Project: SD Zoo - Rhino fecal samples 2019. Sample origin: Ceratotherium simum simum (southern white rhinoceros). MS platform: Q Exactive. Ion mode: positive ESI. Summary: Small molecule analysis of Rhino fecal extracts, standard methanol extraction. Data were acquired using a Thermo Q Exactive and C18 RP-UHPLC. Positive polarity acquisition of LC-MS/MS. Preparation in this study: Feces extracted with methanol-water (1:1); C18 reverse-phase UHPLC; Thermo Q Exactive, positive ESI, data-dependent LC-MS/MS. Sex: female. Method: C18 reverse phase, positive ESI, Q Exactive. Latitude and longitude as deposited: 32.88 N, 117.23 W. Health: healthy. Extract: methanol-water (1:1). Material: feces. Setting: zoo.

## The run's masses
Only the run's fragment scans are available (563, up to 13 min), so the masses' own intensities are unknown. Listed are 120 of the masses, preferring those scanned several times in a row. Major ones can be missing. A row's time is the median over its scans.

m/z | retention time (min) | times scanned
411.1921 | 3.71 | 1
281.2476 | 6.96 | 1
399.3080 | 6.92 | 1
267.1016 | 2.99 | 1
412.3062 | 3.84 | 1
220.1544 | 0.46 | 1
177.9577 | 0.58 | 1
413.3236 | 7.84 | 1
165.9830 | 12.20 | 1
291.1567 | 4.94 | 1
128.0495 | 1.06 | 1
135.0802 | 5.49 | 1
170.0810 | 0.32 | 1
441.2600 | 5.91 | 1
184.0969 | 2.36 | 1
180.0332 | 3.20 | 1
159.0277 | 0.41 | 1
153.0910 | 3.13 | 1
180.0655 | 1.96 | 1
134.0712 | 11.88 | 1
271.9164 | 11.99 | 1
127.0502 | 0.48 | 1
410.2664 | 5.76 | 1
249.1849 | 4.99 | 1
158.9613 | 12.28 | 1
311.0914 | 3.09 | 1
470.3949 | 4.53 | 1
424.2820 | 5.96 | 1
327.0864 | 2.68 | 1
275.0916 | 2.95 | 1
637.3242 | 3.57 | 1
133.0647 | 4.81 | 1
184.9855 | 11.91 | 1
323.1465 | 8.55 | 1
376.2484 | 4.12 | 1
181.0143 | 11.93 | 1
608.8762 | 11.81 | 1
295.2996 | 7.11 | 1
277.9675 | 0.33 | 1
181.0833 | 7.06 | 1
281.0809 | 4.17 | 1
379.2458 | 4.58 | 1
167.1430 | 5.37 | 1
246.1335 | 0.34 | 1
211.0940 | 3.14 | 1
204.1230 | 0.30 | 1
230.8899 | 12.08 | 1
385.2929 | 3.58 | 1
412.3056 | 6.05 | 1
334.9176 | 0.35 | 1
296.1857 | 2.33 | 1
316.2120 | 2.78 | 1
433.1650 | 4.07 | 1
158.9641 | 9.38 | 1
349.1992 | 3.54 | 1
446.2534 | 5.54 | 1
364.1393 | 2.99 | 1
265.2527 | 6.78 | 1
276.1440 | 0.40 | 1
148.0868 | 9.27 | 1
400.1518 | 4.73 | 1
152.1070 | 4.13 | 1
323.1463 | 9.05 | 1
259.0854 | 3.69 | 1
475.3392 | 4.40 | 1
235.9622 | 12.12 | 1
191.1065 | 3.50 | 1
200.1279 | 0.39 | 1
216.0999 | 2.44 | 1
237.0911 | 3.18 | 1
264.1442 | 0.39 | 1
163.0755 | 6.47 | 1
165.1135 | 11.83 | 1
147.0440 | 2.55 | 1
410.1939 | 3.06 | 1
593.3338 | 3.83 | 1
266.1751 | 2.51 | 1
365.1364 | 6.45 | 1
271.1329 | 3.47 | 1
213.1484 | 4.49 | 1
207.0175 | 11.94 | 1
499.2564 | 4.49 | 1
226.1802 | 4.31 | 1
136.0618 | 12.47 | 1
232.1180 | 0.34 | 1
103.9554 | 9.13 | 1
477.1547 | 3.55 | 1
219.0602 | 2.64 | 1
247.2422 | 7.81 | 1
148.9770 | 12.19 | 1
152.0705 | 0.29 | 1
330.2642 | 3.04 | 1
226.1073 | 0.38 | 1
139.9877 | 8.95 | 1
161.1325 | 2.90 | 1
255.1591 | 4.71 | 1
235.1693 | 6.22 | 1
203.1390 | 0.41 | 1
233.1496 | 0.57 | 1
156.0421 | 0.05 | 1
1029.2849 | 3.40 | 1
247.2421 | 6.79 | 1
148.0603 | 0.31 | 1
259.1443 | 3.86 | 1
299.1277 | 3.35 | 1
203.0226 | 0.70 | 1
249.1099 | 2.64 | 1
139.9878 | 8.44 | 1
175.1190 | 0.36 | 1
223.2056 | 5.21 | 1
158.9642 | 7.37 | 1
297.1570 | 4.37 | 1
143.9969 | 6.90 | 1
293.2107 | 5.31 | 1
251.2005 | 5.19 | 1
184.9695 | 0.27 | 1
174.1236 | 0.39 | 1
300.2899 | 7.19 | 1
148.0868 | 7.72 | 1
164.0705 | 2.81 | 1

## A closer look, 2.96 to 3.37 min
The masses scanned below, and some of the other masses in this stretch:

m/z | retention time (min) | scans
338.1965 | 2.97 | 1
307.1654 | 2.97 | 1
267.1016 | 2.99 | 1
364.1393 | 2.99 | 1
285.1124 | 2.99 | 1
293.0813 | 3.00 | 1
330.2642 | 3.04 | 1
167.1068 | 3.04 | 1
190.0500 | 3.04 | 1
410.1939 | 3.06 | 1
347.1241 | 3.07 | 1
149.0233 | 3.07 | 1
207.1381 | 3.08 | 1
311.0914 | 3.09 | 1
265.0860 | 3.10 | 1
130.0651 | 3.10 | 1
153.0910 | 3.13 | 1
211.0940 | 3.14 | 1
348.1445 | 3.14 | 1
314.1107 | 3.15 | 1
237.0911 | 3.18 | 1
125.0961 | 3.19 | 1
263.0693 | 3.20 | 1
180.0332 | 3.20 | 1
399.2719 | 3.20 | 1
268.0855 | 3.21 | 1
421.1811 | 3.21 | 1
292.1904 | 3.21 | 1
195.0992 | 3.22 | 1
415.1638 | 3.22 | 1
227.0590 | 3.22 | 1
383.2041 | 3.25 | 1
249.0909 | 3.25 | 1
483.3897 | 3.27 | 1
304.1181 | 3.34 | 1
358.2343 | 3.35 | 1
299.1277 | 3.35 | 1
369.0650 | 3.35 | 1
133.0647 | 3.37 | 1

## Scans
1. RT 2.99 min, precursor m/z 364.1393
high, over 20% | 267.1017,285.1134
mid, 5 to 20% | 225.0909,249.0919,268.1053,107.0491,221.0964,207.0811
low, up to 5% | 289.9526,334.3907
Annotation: Ion C18H22NO7+, likely [M+NH4]+ of C18H18O7; structure open. This scan alone may not settle the call.
Ranked candidates for C18H18O7 [M+NH4]+:
Inumakilactone B, C=CC1OC(=O)C=C2C3(C)C4OC4C(O)C4(C)C(=O)OC(C43)C3OC213 0.10
Icacenone, O=C1CC2C(CC3OC(=O)C4C3C23COC4(O)C(O)C3)c2occc21 0.03
O=C(O)CCCC1=C(CCCC(=O)O)C(=O)c2c(O)cccc2C1=O 0.03
not listed 0.84
Peaks:
107.0491 = C7H7O+
207.0811 = C15H11O+
221.0964 = C16H13O+
225.0909 = C15H13O2+
249.0919 = C17H13O2+
267.1017 = C17H15O3+

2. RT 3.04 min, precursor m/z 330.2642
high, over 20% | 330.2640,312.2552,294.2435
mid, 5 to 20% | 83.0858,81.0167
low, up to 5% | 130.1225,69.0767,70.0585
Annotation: The ion is C18H36NO4+. This scan alone may not settle the call.

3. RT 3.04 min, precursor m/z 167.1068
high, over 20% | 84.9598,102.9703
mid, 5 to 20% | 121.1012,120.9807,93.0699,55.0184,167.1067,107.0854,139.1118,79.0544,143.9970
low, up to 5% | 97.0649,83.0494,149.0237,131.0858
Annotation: The ion is C10H15O2+. Some main peaks are unassigned, so the spectrum may be mixed.

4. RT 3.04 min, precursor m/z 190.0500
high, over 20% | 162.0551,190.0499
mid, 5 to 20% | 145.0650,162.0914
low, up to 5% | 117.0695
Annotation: [M+H]+ of C10H7NO3; best candidate, uncertain: Kynurenic acid, O=C(O)c1cc(=O)c2ccccc2[nH]1. Class: Quinolines and derivatives.
Ranked candidates for C10H7NO3 [M+H]+:
Kynurenic acid, O=C(O)c1cc(=O)c2ccccc2[nH]1 0.53
8-hydroxy-2-quinolinecarboxylic acid, O=C(O)c1ccc2cccc(O)c2n1 0.07
not listed 0.40
Peaks:
162.0551 = C9H8NO2+ (loss of CO)
190.0499 = C10H8NO3+ (precursor)

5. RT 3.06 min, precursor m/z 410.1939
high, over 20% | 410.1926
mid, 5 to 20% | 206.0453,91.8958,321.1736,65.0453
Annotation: Ion formula probably C22H29NNaO5+.
Ranked candidates for C22H29NO5 [M+Na]+:
Trimebutine, CCC(COC(=O)c1cc(OC)c(OC)c(OC)c1)(c1ccccc1)N(C)C 0.27
not listed 0.73
Peaks:
206.0453 = C10H8NO4+
321.1736 = C21H23NO2+•
410.1926 = C22H29NNaO5+ (precursor)

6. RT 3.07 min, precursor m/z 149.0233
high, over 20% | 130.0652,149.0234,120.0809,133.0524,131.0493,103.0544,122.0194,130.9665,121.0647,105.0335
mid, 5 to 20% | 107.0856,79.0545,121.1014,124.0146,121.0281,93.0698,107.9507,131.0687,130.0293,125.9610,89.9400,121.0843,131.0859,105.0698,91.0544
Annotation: Precursor loses CO to 121.0281, CO2 to 105.0335. Fragments with one fitting formula: 121.0281 C7H5O2+. Formula: undetermined. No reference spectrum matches.

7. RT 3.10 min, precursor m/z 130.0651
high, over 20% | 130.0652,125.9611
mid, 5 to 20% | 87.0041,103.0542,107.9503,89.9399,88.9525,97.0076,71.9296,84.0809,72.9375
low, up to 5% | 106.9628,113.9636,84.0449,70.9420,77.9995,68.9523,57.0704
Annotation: Ion formula probably C9H8N+.

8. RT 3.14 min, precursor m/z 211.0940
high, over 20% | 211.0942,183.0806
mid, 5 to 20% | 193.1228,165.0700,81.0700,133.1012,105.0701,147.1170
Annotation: Ion formula probably C9H16NaO4+. This scan alone may not settle the call.

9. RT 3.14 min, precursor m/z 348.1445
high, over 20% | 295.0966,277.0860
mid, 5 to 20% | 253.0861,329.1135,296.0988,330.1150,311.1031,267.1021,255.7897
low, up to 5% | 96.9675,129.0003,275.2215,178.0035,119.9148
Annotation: Ion C18H22NO6+, likely [M+NH4]+ of C18H18O6; structure open.
Ranked candidates for C18H18O6 [M+NH4]+:
O=C(O)CCc1ccc(O)c(-c2cc(CCC(=O)O)ccc2O)c1 0.12
not listed 0.88
Peaks:
253.0861 = C16H13O3+
267.1021 = C17H15O3+
277.0860 = C18H13O3+
295.0966 = C18H15O4+ (loss of 2 H2O + NH3)

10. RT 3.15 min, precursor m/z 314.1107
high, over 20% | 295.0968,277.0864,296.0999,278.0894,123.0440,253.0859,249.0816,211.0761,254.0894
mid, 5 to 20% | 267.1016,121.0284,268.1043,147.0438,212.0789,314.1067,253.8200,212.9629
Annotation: Ion formula probably C18H17O5+. The selected precursor is its M+1 isotope peak.

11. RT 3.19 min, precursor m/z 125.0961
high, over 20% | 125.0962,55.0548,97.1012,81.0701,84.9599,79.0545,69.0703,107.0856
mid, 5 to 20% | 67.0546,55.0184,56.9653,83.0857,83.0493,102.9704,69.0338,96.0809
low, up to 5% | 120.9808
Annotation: Ion C8H13O+, likely [M+H]+ of C8H12O; structure open.
Peaks:
55.0184 = C3H3O+ (loss of C5H10)
55.0548 = C4H7+ (loss of C4H6O)
67.0546 = C5H7+ (loss of C3H6O)
69.0338 = C4H5O+ (loss of C4H8)
69.0703 = C5H9+ (loss of C3H4O)
79.0545 = C6H7+ (loss of C2H6O)
81.0701 = C6H9+ (loss of C2H4O)
83.0493 = C5H7O+ (loss of C3H6)
83.0857 = C6H11+ (loss of C2H2O)
97.1012 = C7H13+ (loss of CO)
107.0856 = C8H11+ (loss of H2O)
125.0962 = C8H13O+ (precursor)

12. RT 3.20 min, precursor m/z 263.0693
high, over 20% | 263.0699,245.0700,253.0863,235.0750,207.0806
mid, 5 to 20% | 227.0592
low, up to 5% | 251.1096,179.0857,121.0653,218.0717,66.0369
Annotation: Ion formula probably C17H11O3+. This scan alone may not settle the call.

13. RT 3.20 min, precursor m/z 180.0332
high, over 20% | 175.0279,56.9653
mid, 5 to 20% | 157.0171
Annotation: Likely calcium adduct ion: CaC7H10NO2+.

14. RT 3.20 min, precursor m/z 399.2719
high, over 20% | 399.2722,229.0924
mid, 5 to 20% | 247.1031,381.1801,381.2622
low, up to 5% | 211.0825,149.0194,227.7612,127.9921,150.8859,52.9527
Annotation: Ion formula probably C20H40NaO6+.

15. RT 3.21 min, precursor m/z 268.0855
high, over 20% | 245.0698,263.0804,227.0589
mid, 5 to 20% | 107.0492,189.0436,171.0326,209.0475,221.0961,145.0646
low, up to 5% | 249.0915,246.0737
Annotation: Fragments with one fitting formula: 145.0646 C10H9O+, 107.0492 C7H7O+. Formula: undetermined. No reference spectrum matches.

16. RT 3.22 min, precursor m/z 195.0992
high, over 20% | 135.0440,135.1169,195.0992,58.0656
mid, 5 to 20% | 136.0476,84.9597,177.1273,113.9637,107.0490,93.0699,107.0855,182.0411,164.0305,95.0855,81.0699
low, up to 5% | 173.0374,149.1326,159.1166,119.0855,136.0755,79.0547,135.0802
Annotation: Ion formula probably C9H16NaO3+. This spectrum alone may not be enough to confirm it.

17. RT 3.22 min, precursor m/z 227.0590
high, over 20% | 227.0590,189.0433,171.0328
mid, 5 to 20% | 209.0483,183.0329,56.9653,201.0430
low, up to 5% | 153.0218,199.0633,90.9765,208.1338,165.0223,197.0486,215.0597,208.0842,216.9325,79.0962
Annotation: Reads as metal adduct ion.

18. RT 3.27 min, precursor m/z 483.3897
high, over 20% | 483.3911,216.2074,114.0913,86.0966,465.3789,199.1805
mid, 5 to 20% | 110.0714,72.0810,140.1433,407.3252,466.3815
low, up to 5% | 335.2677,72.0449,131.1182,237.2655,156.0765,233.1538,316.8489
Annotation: Ion C26H51N4O4+, likely [M+H]+ of C26H50N4O4; structure open.
Peaks:
72.0449 = C3H6NO+
72.0810 = C4H10N+
86.0966 = C5H12N+
110.0714 = C5H8N3+
114.0913 = C6H12NO+
131.1182 = C6H15N2O+
140.1433 = C9H18N+
156.0765 = C6H10N3O2+
199.1805 = C11H23N2O+
216.2074 = C11H26N3O+
233.1538 = C15H21O2+
465.3789 = C26H49N4O3+ (loss of H2O)
483.3911 = C26H51N4O4+ (precursor)

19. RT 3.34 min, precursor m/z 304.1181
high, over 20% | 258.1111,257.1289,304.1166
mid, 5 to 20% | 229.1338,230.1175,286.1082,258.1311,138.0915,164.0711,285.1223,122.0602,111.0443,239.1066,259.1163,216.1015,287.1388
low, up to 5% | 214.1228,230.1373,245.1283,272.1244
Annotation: Precursor loses H2O to 286.1082, C2H2O3 to 230.1175. Fragments with one fitting formula: 138.0915 C8H12NO+, 122.0602 C7H8NO+, 111.0443 C6H7O2+. Formula: undetermined. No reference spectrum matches.

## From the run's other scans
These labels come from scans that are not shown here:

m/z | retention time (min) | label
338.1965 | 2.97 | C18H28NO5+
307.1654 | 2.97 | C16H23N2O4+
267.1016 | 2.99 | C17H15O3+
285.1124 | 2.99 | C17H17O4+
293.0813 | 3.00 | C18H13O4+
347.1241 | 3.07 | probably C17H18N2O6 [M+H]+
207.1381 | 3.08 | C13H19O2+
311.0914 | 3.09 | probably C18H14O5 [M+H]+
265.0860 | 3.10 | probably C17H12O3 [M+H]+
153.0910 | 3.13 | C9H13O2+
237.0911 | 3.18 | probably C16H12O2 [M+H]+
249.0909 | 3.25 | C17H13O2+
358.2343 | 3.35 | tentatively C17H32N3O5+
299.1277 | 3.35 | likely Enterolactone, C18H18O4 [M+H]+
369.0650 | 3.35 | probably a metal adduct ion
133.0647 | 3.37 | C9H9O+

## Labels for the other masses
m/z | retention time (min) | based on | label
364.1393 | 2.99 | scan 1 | probably C18H18O7 [M+NH4]+
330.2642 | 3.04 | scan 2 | probably C18H36NO4+
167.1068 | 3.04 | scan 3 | probably C10H15O2+ (the spectrum may be mixed)
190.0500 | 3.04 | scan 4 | tentatively Kynurenic acid, C10H7NO3 [M+H]+
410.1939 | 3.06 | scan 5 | tentatively C22H29NNaO5+
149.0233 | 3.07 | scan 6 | not assigned
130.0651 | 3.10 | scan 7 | tentatively C9H8N+
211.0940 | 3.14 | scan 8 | tentatively C9H16NaO4+
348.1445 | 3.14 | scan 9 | probably C18H18O6 [M+NH4]+
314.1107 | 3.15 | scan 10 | perhaps an isotope peak of C18H17O5+
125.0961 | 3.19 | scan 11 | probably C8H12O [M+H]+
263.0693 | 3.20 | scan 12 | tentatively C17H11O3+
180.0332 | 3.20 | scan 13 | probably a calcium adduct ion
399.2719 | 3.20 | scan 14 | tentatively C20H40NaO6+
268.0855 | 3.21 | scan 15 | not assigned
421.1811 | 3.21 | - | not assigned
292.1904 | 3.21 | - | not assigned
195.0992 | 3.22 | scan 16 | tentatively C9H16NaO3+
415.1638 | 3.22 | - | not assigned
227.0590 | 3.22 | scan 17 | probably a metal adduct ion
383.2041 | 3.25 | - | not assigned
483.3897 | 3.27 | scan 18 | probably C26H50N4O4 [M+H]+
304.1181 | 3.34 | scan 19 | not assigned